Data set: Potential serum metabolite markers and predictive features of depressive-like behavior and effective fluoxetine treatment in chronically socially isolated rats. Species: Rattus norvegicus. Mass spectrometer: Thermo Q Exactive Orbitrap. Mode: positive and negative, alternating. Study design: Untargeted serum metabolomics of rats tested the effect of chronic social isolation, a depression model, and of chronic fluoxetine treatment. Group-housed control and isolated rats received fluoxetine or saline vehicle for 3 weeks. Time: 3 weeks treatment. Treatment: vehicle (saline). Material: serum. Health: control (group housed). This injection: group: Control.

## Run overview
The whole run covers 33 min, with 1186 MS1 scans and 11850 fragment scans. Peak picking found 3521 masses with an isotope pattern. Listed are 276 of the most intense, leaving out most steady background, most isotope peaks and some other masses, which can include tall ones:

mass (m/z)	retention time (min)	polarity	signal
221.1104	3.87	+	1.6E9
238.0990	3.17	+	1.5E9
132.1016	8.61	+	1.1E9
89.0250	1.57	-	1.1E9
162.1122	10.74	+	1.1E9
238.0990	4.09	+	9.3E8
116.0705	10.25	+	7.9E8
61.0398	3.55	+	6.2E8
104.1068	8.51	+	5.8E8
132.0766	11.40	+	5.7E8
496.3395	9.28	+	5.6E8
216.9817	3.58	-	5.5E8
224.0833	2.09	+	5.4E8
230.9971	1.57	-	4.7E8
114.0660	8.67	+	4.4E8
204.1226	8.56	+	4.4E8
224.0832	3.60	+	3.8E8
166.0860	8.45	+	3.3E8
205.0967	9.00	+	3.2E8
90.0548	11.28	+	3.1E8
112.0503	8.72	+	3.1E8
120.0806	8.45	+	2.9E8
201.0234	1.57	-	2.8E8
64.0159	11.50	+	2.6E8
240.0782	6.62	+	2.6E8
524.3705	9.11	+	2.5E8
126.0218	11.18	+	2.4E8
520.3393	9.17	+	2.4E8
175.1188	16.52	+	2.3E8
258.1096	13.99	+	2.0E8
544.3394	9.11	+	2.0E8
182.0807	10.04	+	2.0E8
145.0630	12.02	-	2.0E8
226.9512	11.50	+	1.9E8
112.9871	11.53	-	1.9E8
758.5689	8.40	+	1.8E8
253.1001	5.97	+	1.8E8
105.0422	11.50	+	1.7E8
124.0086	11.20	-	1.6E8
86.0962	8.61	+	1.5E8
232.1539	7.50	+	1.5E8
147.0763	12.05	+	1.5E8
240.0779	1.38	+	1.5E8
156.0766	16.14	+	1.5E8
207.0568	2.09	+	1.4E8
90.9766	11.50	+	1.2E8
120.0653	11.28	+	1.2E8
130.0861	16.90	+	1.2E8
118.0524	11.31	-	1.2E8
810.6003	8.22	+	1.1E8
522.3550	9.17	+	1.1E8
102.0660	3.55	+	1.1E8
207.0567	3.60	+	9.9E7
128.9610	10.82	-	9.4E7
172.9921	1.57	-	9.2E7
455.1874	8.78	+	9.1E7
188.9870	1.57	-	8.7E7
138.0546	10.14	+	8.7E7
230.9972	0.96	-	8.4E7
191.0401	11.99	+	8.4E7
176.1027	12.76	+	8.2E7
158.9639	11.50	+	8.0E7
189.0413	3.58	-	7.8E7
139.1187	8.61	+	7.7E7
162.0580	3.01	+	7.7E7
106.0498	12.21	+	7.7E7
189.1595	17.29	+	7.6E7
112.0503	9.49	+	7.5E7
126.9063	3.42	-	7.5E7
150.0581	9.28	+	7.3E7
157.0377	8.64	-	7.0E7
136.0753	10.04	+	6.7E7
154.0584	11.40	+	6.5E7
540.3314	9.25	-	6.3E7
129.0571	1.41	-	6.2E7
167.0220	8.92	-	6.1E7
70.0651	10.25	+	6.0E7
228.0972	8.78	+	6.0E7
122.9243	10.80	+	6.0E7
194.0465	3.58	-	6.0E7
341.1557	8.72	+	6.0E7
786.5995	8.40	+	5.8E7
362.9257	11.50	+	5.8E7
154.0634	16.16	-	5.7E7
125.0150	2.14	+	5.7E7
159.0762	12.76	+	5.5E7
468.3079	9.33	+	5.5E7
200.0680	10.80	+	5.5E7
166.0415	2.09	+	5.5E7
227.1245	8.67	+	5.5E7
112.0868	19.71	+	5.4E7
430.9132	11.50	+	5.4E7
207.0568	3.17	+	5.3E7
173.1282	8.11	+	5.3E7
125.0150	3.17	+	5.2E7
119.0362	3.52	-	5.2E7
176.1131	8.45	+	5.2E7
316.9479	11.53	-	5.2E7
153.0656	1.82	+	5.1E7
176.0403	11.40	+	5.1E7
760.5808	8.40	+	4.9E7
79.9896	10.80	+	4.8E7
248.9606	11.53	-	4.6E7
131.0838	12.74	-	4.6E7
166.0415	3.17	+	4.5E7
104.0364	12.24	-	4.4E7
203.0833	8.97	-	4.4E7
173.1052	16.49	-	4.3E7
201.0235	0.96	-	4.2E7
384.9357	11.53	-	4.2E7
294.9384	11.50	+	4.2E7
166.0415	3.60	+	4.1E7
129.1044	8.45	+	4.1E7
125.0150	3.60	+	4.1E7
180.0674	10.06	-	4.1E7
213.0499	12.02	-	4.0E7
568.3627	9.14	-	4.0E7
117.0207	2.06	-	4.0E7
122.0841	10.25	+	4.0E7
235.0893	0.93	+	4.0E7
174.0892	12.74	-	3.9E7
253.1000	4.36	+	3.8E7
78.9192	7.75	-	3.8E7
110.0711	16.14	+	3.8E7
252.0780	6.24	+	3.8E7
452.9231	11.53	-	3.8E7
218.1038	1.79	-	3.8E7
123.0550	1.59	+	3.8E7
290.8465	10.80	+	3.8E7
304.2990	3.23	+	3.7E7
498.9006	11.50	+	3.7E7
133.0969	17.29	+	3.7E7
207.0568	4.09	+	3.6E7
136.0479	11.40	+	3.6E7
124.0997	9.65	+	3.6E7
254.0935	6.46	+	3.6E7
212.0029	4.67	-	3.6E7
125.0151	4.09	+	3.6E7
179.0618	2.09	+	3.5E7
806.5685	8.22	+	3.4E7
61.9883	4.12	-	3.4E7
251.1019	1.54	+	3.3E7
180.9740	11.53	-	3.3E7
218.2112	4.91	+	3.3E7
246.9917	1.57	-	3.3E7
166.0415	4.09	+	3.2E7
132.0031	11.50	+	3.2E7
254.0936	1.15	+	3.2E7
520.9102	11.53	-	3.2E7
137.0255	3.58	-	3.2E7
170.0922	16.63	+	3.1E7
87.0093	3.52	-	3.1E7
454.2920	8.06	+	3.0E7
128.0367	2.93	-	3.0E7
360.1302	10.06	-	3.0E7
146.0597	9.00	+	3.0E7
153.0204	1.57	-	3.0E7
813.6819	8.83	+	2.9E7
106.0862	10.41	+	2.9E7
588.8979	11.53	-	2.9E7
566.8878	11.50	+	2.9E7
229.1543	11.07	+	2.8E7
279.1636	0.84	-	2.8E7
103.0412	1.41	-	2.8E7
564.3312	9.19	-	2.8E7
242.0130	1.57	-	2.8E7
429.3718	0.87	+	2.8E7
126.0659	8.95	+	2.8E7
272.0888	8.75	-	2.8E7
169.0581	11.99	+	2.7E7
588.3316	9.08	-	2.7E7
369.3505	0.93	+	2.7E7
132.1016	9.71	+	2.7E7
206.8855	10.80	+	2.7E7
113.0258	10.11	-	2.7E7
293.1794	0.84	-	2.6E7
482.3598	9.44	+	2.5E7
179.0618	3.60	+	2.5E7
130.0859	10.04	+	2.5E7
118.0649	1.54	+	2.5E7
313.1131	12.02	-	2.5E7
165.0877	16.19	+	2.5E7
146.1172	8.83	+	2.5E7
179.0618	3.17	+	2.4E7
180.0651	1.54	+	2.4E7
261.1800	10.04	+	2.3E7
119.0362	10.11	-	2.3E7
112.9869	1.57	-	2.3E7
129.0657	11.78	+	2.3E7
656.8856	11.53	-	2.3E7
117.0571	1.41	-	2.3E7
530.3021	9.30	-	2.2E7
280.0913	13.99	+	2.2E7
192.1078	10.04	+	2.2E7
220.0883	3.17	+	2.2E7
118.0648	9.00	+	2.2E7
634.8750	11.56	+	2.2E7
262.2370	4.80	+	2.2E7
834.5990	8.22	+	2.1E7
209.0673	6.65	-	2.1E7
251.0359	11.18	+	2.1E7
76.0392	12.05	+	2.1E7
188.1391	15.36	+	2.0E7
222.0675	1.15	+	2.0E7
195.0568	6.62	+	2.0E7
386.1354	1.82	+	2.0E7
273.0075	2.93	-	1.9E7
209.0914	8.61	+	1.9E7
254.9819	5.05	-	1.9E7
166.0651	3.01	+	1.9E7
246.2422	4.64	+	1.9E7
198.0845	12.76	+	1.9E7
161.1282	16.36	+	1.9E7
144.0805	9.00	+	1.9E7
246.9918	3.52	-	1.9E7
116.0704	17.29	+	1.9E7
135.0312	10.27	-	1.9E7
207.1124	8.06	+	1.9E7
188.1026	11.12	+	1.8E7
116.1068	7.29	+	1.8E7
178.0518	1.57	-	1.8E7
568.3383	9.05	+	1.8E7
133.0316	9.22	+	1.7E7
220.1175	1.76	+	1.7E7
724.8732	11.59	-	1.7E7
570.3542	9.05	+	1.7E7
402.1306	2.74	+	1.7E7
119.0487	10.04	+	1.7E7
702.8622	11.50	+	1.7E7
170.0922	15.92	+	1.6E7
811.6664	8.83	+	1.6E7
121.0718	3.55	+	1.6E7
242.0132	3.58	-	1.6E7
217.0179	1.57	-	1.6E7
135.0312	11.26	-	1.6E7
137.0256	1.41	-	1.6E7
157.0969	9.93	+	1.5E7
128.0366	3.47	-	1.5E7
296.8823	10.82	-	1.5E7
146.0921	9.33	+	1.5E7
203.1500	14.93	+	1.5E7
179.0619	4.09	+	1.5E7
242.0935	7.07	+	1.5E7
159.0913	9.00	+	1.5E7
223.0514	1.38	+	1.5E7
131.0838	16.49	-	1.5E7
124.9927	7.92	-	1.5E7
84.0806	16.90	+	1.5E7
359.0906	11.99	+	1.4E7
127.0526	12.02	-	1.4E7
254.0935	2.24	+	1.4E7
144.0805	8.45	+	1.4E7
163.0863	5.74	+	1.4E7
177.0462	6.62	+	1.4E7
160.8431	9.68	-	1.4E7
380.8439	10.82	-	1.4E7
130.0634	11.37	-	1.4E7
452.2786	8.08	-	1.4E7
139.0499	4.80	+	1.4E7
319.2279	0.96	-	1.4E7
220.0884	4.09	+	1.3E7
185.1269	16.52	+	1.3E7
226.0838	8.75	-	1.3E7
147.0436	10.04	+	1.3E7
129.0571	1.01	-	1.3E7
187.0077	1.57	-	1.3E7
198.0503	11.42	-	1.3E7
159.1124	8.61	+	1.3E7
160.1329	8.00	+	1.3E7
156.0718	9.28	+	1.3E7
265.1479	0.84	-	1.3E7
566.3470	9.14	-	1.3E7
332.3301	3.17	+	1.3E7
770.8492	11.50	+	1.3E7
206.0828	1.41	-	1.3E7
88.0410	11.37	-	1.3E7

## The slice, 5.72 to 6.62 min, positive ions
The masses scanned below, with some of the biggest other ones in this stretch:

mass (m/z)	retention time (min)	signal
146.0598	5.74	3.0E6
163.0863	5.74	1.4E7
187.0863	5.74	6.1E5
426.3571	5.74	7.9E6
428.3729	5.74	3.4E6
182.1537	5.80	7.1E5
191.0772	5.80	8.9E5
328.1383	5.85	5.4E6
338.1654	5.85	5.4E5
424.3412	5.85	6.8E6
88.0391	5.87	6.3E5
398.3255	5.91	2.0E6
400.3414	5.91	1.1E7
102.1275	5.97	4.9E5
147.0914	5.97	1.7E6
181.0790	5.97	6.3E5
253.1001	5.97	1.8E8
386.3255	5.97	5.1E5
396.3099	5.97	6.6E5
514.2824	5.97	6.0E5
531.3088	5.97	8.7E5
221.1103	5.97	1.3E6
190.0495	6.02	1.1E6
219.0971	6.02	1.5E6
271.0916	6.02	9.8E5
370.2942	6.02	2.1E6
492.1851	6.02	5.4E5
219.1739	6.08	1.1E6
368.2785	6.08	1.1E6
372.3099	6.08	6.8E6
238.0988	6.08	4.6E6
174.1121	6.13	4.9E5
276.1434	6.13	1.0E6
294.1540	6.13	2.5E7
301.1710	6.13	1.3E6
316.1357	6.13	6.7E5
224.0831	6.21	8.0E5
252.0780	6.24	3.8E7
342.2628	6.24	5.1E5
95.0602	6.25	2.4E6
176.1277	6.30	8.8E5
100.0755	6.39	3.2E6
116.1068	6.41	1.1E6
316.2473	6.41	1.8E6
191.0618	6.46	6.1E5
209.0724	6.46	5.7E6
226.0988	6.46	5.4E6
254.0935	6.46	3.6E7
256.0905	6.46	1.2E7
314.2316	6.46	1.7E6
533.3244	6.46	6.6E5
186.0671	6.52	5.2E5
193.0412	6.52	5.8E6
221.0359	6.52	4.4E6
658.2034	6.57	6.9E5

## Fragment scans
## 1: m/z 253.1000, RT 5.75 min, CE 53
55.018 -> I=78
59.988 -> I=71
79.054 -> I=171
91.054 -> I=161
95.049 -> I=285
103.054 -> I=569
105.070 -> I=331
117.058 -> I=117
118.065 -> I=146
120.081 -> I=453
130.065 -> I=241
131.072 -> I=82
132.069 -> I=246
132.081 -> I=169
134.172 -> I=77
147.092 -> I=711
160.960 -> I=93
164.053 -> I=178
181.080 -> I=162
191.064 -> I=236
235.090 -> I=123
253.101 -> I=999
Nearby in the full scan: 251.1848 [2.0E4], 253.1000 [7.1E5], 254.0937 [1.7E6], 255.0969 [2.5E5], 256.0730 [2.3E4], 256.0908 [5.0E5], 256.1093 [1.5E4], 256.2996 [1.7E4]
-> Likely formula C12H16N2O2S ([M+H]+, ion C12H17N2O2S+). Estimated probability 0.95. Likely class: Benzene and substituted derivatives.
Fragment ions:
  55.018: C3H3O+
  79.054: C6H7+
  91.054: C7H7+
  95.049: C6H7O+
  103.054: C8H7+
  105.070: C8H9+
  117.058: C8H7N+•
  118.065: C8H8N+
  120.081: C8H10N+
  130.065: C9H8N+
  132.069: C8H8N2+•
  132.081: C9H10N+
  147.092: C9H11N2+
  164.053: C9H10NS+ (C3H7NO2 lost)
  181.080: C9H13N2S+ (C3H4O2 lost)
  191.064: C10H11N2S+ (C2H6O2 lost)
  235.090: C12H15N2OS+ (H2O lost)
  253.101: precursor

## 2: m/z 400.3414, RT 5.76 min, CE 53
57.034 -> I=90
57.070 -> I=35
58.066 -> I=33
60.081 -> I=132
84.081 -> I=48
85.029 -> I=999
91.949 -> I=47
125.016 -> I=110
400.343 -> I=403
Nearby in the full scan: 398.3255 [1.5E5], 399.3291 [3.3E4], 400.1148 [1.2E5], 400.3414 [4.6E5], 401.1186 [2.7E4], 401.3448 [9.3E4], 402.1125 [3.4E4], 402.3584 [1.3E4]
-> Ion formula C23H46NO4+; adduct and structure open. Estimated probability 1.00. Likely class: Fatty Acyls.
Fragment ions:
  57.034: C3H5O+
  60.081: C3H10N+
  84.081: C5H10N+
  85.029: C4H5O2+
  400.343: precursor

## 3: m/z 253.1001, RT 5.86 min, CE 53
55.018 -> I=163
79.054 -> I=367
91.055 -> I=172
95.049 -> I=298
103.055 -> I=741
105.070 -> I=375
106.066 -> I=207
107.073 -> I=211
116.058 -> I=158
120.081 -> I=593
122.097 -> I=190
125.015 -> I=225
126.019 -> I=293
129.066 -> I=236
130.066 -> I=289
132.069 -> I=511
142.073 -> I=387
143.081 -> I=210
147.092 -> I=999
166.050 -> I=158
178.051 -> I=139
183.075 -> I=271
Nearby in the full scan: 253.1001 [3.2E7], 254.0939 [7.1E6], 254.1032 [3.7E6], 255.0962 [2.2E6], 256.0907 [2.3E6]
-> Likely formula C12H16N2O2S ([M+H]+, ion C12H17N2O2S+). Estimated probability 0.95. Likely class: Benzene and substituted derivatives.
Fragment ions:
  55.018: C3H3O+
  79.054: C6H7+
  91.055: C7H7+
  95.049: C6H7O+
  103.055: C8H7+
  105.070: C8H9+
  106.066: C7H8N+
  107.073: C7H9N+•
  120.081: C8H10N+
  122.097: C8H12N+
  129.066: C5H9N2O2+
  130.066: C9H8N+
  132.069: C8H8N2+•
  147.092: C9H11N2+

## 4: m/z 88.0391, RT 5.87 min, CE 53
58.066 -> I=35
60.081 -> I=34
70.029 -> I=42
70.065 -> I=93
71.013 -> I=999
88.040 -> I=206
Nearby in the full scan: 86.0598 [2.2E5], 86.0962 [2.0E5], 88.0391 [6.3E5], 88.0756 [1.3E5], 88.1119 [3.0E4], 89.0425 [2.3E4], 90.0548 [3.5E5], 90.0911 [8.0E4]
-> Ion formula C3H6NO2+; adduct and structure open. Estimated probability 1.00.
Fragment ions:
  70.029: C3H4NO+ (H2O lost)
  71.013: C3H3O2+ (NH3 lost)
  88.040: precursor

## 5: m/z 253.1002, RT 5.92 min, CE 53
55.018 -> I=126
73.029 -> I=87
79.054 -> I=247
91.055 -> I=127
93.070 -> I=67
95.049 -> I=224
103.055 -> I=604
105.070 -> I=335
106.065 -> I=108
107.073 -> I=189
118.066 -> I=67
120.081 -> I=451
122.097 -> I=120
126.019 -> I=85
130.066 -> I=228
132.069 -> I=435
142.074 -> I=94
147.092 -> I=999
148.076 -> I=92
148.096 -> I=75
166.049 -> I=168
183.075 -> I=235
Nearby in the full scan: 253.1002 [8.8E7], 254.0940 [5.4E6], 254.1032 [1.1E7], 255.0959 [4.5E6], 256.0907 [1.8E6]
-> Likely formula C12H16N2O2S ([M+H]+, ion C12H17N2O2S+). Estimated probability 0.96. Likely class: Benzene and substituted derivatives.
Fragment ions:
  55.018: C3H3O+
  73.029: C3H5O2+
  79.054: C6H7+
  91.055: C7H7+
  93.070: C7H9+
  95.049: C6H7O+
  103.055: C8H7+
  105.070: C8H9+
  106.065: C7H8N+
  107.073: C7H9N+•
  118.066: C8H8N+
  120.081: C8H10N+
  122.097: C8H12N+
  130.066: C9H8N+
  132.069: C8H8N2+•
  147.092: C9H11N2+
  148.076: C9H10NO+

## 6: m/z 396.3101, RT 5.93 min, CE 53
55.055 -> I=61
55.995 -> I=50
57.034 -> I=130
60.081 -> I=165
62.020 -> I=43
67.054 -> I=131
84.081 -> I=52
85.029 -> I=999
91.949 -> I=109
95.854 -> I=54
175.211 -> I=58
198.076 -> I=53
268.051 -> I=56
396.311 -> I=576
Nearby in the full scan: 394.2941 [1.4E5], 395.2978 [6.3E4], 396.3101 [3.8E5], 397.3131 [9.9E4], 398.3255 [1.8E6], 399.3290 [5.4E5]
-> Ion formula C23H42NO4+; adduct and structure open. Estimated probability 1.00. Likely class: Fatty Acyls.
Fragment ions:
  55.055: C4H7+
  57.034: C3H5O+
  60.081: C3H10N+
  67.054: C5H7+
  84.081: C5H10N+
  85.029: C4H5O2+
  198.076: C9H12NO4+
  396.311: precursor

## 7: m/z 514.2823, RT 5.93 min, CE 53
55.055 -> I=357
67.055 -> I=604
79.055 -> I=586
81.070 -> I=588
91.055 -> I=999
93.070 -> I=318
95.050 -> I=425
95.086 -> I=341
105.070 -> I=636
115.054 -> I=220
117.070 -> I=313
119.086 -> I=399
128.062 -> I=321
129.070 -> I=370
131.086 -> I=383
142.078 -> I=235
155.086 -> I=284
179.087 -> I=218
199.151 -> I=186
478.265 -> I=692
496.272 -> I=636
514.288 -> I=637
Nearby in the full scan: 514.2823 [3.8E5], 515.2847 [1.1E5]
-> Precursor ion composition C26H44NO7S+; no structure assigned.
Fragment ions:
  55.055: C4H7+
  67.055: C5H7+
  79.055: C6H7+
  81.070: C6H9+
  91.055: C7H7+
  93.070: C7H9+
  95.050: C6H7O+
  95.086: C7H11+
  105.070: C8H9+
  115.054: C9H7+
  117.070: C9H9+
  119.086: C9H11+
  128.062: C10H8+•
  129.070: C10H9+
  131.086: C10H11+
  142.078: C11H10+•
  155.086: C12H11+
  179.087: C14H11+
  478.265: C26H40NO5S+ (2 H2O lost)
  514.288: precursor

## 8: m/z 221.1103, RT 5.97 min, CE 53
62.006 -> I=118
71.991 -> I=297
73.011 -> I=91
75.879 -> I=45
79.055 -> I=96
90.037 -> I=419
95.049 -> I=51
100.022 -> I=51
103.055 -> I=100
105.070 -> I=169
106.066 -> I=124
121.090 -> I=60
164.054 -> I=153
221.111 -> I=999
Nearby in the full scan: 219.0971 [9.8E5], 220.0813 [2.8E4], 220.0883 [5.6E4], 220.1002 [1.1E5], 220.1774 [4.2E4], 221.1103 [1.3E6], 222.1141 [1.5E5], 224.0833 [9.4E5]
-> Tentative: Xylazine (C12H16N2S, [M+H]+), Cc1cccc(C)c1NC1=NCCCS1, or a close isomer. Compound class: Benzenoids > Benzene and substituted derivatives.
Fragment ions:
  62.006: CH4NS+
  71.991: C2H2NS+
  73.011: C3H5S+
  90.037: C3H8NS+
  100.022: C4H6NS+
  103.055: C8H7+
  105.070: C8H9+
  106.066: C7H8N+
  121.090: C8H11N+•
  164.054: C9H10NS+ (C3H7N lost)
  221.111: precursor

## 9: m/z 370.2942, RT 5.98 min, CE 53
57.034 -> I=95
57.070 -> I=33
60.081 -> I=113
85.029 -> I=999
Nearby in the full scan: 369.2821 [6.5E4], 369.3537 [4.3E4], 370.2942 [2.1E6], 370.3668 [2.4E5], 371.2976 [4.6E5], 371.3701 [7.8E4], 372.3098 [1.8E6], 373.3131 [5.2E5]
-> Ion formula C21H40NO4+; adduct and structure open. Estimated probability 1.00. Likely class: Fatty Acyls.
Fragment ions:
  57.034: C3H5O+
  60.081: C3H10N+
  85.029: C4H5O2+

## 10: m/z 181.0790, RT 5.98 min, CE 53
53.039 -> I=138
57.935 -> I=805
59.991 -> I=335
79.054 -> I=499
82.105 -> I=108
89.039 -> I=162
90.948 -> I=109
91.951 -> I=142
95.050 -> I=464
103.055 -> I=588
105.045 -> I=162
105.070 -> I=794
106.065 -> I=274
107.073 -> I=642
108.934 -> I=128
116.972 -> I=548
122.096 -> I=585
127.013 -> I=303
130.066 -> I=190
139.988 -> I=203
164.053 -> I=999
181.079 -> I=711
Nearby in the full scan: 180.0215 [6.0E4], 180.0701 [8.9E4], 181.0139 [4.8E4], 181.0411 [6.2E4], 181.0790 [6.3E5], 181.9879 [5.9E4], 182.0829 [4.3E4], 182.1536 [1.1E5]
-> Likely formula C9H12N2S ([M+H]+, ion C9H13N2S+). Estimated probability 0.97. Likely class: Benzene and substituted derivatives.
Fragment ions:
  53.039: C4H5+
  59.991: CH2NS+
  79.054: C6H7+
  89.039: C7H5+ (C2H8N2S lost)
  103.055: C8H7+ (CH6N2S lost)
  105.045: C6H5N2+ (C3H8S lost)
  105.070: C8H9+ (CH4N2S lost)
  106.065: C7H8N+ (C2H5NS lost)
  107.073: C7H9N+•
  122.096: C8H12N+ (CHNS lost)
  130.066: C9H8N+
  164.053: C9H10NS+ (NH3 lost)
  181.079: precursor
Structure candidates for C9H12N2S [M+H]+, most likely first:
  (2,6-dimethylphenyl)thiourea, Cc1cccc(C)c1NC(N)=S 18%
  none of these 82%

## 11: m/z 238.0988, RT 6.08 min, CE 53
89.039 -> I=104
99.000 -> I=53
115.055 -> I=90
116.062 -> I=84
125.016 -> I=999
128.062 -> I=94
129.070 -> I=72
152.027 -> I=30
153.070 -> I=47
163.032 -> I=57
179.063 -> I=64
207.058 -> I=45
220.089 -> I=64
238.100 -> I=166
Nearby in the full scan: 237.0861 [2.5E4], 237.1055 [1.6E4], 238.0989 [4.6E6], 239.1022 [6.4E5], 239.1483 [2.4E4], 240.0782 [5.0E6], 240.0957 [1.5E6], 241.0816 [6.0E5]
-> Ketamine, C13H16ClNO, [M+H]+, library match (level 2). SMILES Clc1ccccc1C1(NC)CCCCC1=O. (Benzene and substituted derivatives).
Fragment ions:
  89.039: C7H5+
  99.000: C5H4Cl+
  115.055: C9H7+
  125.016: C7H6Cl+ chlorobenzyl
  129.070: C10H9+
  152.027: C8H7ClN+ (C5H10O lost)
  163.032: C10H8Cl+ (C3H9NO lost)
  238.100: precursor

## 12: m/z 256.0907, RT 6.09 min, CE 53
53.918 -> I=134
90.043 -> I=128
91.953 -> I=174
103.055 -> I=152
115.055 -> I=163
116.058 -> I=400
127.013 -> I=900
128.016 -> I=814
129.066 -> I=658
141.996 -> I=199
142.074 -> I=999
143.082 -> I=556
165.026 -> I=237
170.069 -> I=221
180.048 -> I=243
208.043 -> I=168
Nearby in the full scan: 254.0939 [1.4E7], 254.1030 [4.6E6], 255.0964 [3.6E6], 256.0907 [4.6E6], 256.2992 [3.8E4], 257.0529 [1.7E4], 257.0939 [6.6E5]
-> Ion formula probably C13H17ClNO2+. The selected precursor is its M+2 isotope peak.

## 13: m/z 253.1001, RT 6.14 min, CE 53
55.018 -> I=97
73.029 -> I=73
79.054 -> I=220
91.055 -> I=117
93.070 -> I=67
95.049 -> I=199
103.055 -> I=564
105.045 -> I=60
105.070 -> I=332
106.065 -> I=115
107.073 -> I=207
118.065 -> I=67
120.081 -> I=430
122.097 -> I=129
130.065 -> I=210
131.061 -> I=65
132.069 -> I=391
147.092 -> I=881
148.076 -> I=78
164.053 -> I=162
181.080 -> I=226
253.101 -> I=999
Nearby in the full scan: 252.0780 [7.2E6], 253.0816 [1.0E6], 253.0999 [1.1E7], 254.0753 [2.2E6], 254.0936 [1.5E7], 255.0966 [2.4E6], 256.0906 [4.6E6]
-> Likely formula C12H16N2O2S ([M+H]+, ion C12H17N2O2S+). Estimated probability 0.99. Likely class: Benzene and substituted derivatives.
Fragment ions:
  55.018: C3H3O+
  73.029: C3H5O2+
  79.054: C6H7+
  91.055: C7H7+
  93.070: C7H9+
  95.049: C6H7O+
  103.055: C8H7+
  105.045: C6H5N2+
  105.070: C8H9+
  106.065: C7H8N+
  107.073: C7H9N+•
  118.065: C8H8N+
  120.081: C8H10N+
  122.097: C8H12N+
  130.065: C9H8N+
  131.061: C8H7N2+
  132.069: C8H8N2+•
  147.092: C9H11N2+
  148.076: C9H10NO+
  164.053: C9H10NS+ (C3H7NO2 lost)
  181.080: C9H13N2S+ (C3H4O2 lost)
  253.101: precursor

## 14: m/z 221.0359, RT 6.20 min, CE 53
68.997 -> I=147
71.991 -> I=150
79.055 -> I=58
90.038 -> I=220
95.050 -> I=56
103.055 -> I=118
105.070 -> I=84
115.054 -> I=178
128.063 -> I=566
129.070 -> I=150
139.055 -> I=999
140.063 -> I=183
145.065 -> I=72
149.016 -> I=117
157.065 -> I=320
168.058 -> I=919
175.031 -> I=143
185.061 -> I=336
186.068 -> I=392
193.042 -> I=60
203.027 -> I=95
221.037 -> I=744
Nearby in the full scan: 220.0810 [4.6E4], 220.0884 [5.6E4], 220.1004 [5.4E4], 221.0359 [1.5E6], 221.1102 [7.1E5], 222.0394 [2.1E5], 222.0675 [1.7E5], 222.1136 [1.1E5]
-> Ion formula C12H10ClO2+; adduct and structure open. Estimated probability 1.00. Likely class: Benzene and substituted derivatives.
Fragment ions:
  68.997: C3HO2+
  79.055: C6H7+
  95.050: C6H7O+
  103.055: C8H7+
  105.070: C8H9+
  115.054: C9H7+
  128.063: C10H8+•
  129.070: C10H9+ (C2HClO2 lost)
  139.055: C11H7+ (CH3ClO2 lost)
  140.063: C11H8+•
  145.065: C10H9O+ (C2HClO lost)
  149.016: C9H6Cl+ (C3H4O2 lost)
  157.065: C11H9O+ (CHClO lost)
  168.058: C12H8O+•
  175.031: C11H8Cl+ (CH2O2 lost)
  185.061: C12H9O2+ (HCl lost)
  186.068: C12H10O2+•
  193.042: C11H10ClO+ (CO lost)
  203.027: C12H8ClO+ (H2O lost)
  221.037: precursor

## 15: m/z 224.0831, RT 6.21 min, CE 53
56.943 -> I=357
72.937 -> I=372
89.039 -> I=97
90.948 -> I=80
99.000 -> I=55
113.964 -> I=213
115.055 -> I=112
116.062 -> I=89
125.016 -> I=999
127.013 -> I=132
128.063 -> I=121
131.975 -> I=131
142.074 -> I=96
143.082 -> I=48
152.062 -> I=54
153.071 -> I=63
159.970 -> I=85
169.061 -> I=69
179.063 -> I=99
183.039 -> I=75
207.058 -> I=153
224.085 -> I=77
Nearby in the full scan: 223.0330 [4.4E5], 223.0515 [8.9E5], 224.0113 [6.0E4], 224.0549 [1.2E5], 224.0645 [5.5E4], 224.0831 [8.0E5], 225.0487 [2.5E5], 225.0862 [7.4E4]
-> Ion formula C12H15ClNO+; adduct and structure open. Estimated probability 1.00. Likely class: Benzene and substituted derivatives.
Fragment ions:
  89.039: C7H5+
  99.000: C5H4Cl+
  115.055: C9H7+
  125.016: C7H6Cl+ (C5H9NO lost)
  128.063: C10H8+•
  179.063: C11H12Cl+ (CH3NO lost)
  207.058: C12H12ClO+ (NH3 lost)
  224.085: precursor

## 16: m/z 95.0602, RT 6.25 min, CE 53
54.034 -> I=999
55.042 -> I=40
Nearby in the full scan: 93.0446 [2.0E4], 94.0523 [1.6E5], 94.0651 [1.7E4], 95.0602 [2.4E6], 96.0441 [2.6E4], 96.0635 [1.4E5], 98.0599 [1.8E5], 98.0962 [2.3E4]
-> Ion formula C5H7N2+; adduct and structure open. Estimated probability 1.00.
Fragment ions:
  54.034: C3H4N+ (C2H3N lost)

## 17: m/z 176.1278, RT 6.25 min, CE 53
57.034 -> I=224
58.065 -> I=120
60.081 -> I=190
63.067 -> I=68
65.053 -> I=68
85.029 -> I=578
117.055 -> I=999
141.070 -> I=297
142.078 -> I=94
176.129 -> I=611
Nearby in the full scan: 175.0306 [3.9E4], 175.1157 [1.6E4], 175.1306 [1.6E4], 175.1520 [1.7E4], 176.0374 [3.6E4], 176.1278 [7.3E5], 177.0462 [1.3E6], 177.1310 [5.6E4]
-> Likely formula C8H18NO3 ([M]+, ion C8H18NO3+). Estimated probability 0.78.
Fragment ions:
  57.034: C3H5O+
  58.065: C3H8N+
  60.081: C3H10N+
  85.029: C4H5O2+
  117.055: C5H9O3+ (C3H9N lost)
  176.129: precursor
Structure candidates for C8H18NO3 [M]+, most likely first:
  [(2R)-2-hydroxy-4-methoxy-4-oxobutyl]-trimethylazanium, COC(=O)CC(O)C[N+](C)(C)C 49%
  none of these 51%

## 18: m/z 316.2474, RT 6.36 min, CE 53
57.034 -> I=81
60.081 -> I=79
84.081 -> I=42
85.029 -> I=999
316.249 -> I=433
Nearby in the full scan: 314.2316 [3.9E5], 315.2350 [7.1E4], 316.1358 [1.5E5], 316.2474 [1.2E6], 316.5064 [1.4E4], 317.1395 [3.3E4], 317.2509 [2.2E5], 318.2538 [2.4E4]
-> Level 3: CAR 10:0 | C17H33NO4 | [M+H]+.
Fragment ions:
  57.034: C3H5O+
  60.081: C3H10N+
  84.081: C5H10N+
  85.029: C4H5O2+
  316.249: precursor

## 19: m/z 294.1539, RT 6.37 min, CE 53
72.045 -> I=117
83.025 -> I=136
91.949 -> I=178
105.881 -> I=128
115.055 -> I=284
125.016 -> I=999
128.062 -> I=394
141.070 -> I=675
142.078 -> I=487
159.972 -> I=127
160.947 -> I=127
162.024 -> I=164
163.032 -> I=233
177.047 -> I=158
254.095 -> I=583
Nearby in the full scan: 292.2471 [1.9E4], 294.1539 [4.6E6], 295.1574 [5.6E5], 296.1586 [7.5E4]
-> Ion formula probably C12H24NO7+. A better scan would help confirm this. Some main peaks are unassigned, so the spectrum may be mixed.

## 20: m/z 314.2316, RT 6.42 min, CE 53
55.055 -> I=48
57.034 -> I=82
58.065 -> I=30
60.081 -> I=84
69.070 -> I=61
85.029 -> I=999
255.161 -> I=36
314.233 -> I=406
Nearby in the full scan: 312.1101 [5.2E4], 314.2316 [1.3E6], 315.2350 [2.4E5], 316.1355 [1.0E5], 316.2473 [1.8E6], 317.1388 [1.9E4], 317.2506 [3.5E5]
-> Level 3: CAR 10:1 | C17H31NO4 | [M+H]+. Double-bond position and branching are not determined.
Fragment ions:
  55.055: C4H7+
  57.034: C3H5O+
  60.081: C3H10N+
  69.070: C5H9+
  85.029: C4H5O2+
  314.233: precursor

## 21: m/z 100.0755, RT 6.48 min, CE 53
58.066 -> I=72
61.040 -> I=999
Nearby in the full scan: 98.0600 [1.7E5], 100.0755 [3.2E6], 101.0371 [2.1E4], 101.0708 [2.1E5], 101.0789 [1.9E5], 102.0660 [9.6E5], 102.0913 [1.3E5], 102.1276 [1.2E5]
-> Ion formula probably C5H10NO+. A better scan would help confirm this. Some main peaks are unassigned, so the spectrum may be mixed.

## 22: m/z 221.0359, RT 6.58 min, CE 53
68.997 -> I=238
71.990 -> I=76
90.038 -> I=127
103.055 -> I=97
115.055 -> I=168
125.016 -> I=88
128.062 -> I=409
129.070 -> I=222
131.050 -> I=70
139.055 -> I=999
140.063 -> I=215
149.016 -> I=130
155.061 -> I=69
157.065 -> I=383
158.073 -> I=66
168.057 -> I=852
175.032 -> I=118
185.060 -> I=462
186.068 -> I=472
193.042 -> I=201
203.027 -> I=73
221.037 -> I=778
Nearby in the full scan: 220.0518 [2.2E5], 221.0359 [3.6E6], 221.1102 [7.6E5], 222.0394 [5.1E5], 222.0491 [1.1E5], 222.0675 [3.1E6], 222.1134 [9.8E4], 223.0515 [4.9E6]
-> Ion formula C12H10ClO2+; adduct and structure open. Estimated probability 1.00. Likely class: Benzene and substituted derivatives.
Fragment ions:
  68.997: C3HO2+
  103.055: C8H7+
  115.055: C9H7+
  125.016: C7H6Cl+ (C5H4O2 lost)
  128.062: C10H8+•
  129.070: C10H9+ (C2HClO2 lost)
  131.050: C9H7O+ (C3H3ClO lost)
  139.055: C11H7+ (CH3ClO2 lost)
  140.063: C11H8+•
  149.016: C9H6Cl+ (C3H4O2 lost)
  157.065: C11H9O+ (CHClO lost)
  168.057: C12H8O+•
  175.032: C11H8Cl+ (CH2O2 lost)
  185.060: C12H9O2+ (HCl lost)
  186.068: C12H10O2+•
  193.042: C11H10ClO+ (CO lost)
  203.027: C12H8ClO+ (H2O lost)
  221.037: precursor

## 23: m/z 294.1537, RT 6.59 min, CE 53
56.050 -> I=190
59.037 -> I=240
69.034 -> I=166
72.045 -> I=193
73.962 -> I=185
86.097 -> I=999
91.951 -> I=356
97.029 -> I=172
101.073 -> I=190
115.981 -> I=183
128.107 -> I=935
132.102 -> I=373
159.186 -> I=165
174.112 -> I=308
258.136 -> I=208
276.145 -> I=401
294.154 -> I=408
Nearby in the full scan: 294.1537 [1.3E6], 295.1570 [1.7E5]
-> Likely formula C12H23NO7 ([M+H]+, ion C12H24NO7+). A better scan would help confirm this. Estimated probability 0.89.
Fragment ions:
  56.050: C3H6N+
  69.034: C4H5O+
  72.045: C3H6NO+
  86.097: C5H12N+
  97.029: C5H5O2+
  128.107: C7H14NO+
  132.102: C6H14NO2+
  174.112: C8H16NO3+
  276.145: C12H22NO6+ (H2O lost)
  294.154: precursor
Structure candidates for C12H23NO7 [M+H]+, most likely first:
  CC(C)CC(NC(C=O)C(O)C(O)C(O)CO)C(=O)O 38%
  CC(C)CC(N)C(=O)OCC(O)C(O)C(O)C(O)C=O 5%
  CC(C)CC(N)C(=O)OC(C=O)C(O)C(O)C(O)CO 3%
  none of these 54%

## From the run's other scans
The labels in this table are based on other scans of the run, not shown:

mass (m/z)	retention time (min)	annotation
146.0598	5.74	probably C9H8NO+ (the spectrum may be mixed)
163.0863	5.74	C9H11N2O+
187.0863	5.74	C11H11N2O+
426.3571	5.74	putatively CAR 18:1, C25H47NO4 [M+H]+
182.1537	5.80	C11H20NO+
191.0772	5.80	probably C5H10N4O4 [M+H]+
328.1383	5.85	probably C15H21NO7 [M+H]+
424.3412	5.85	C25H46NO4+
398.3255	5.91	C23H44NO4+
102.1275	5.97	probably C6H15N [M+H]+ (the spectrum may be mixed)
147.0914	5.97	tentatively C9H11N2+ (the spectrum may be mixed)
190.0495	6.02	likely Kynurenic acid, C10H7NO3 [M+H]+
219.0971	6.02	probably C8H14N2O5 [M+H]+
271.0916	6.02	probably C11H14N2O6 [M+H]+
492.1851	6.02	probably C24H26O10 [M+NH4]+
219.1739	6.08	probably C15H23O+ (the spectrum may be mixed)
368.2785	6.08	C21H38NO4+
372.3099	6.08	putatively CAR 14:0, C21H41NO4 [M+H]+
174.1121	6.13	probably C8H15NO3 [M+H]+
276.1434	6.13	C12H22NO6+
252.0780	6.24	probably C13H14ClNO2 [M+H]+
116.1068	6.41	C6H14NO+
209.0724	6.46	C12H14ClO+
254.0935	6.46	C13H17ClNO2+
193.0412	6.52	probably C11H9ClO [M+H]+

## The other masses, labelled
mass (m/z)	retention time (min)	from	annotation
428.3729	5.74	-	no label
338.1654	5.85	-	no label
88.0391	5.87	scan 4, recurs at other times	C3H6NO2+ (perhaps background, or a peak's tail)
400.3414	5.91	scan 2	C23H46NO4+
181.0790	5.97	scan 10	probably C9H12N2S [M+H]+
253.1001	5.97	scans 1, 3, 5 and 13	probably C12H16N2O2S [M+H]+
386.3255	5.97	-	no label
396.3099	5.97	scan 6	C23H42NO4+
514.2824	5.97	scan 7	C26H44NO7S+
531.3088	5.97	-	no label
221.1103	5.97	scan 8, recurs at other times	tentatively Xylazine or an isomer, C12H16N2S [M+H]+ (perhaps background, or a peak's tail)
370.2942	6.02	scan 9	C21H40NO4+
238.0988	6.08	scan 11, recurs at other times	putatively Ketamine, C13H16ClNO [M+H]+ (perhaps background, or a peak's tail)
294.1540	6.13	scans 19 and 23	probably C12H23NO7 [M+H]+
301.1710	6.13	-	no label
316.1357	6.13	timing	probably [M+Na]+ of the molecule that gives 294.1540 (C12H23NO7)
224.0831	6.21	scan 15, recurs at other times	C12H15ClNO+ (perhaps background, or a peak's tail)
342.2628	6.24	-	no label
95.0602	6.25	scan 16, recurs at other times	C5H7N2+ (perhaps background, or a peak's tail)
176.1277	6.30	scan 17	probably C8H18NO3 [M]+
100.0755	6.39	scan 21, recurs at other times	tentatively C5H10NO+ (the spectrum may be mixed) (perhaps background, or a peak's tail)
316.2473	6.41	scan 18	CAR 10:0, C17H33NO4 [M+H]+
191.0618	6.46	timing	probably [M+H-H2O]+ of the molecule that gives 209.0724 (C12H13ClO)
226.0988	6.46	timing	probably [M+NH4]+ of the molecule that gives 209.0724 (C12H13ClO)
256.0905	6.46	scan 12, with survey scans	probably an isotope peak of 254.0935
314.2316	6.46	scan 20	CAR 10:1, C17H31NO4 [M+H]+
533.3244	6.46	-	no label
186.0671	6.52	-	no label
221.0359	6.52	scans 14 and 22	C12H10ClO2+
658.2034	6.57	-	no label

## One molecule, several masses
- At 6.13 min, 2 masses probably come from one molecule, C12H23NO7: 294.1540 [M+H]+ and 316.1357 [M+Na]+.
- At 6.46 min, 3 masses probably come from one molecule, C12H13ClO: 209.0724 [M+H]+, 226.0988 [M+NH4]+ and 191.0618 [M+H-H2O]+.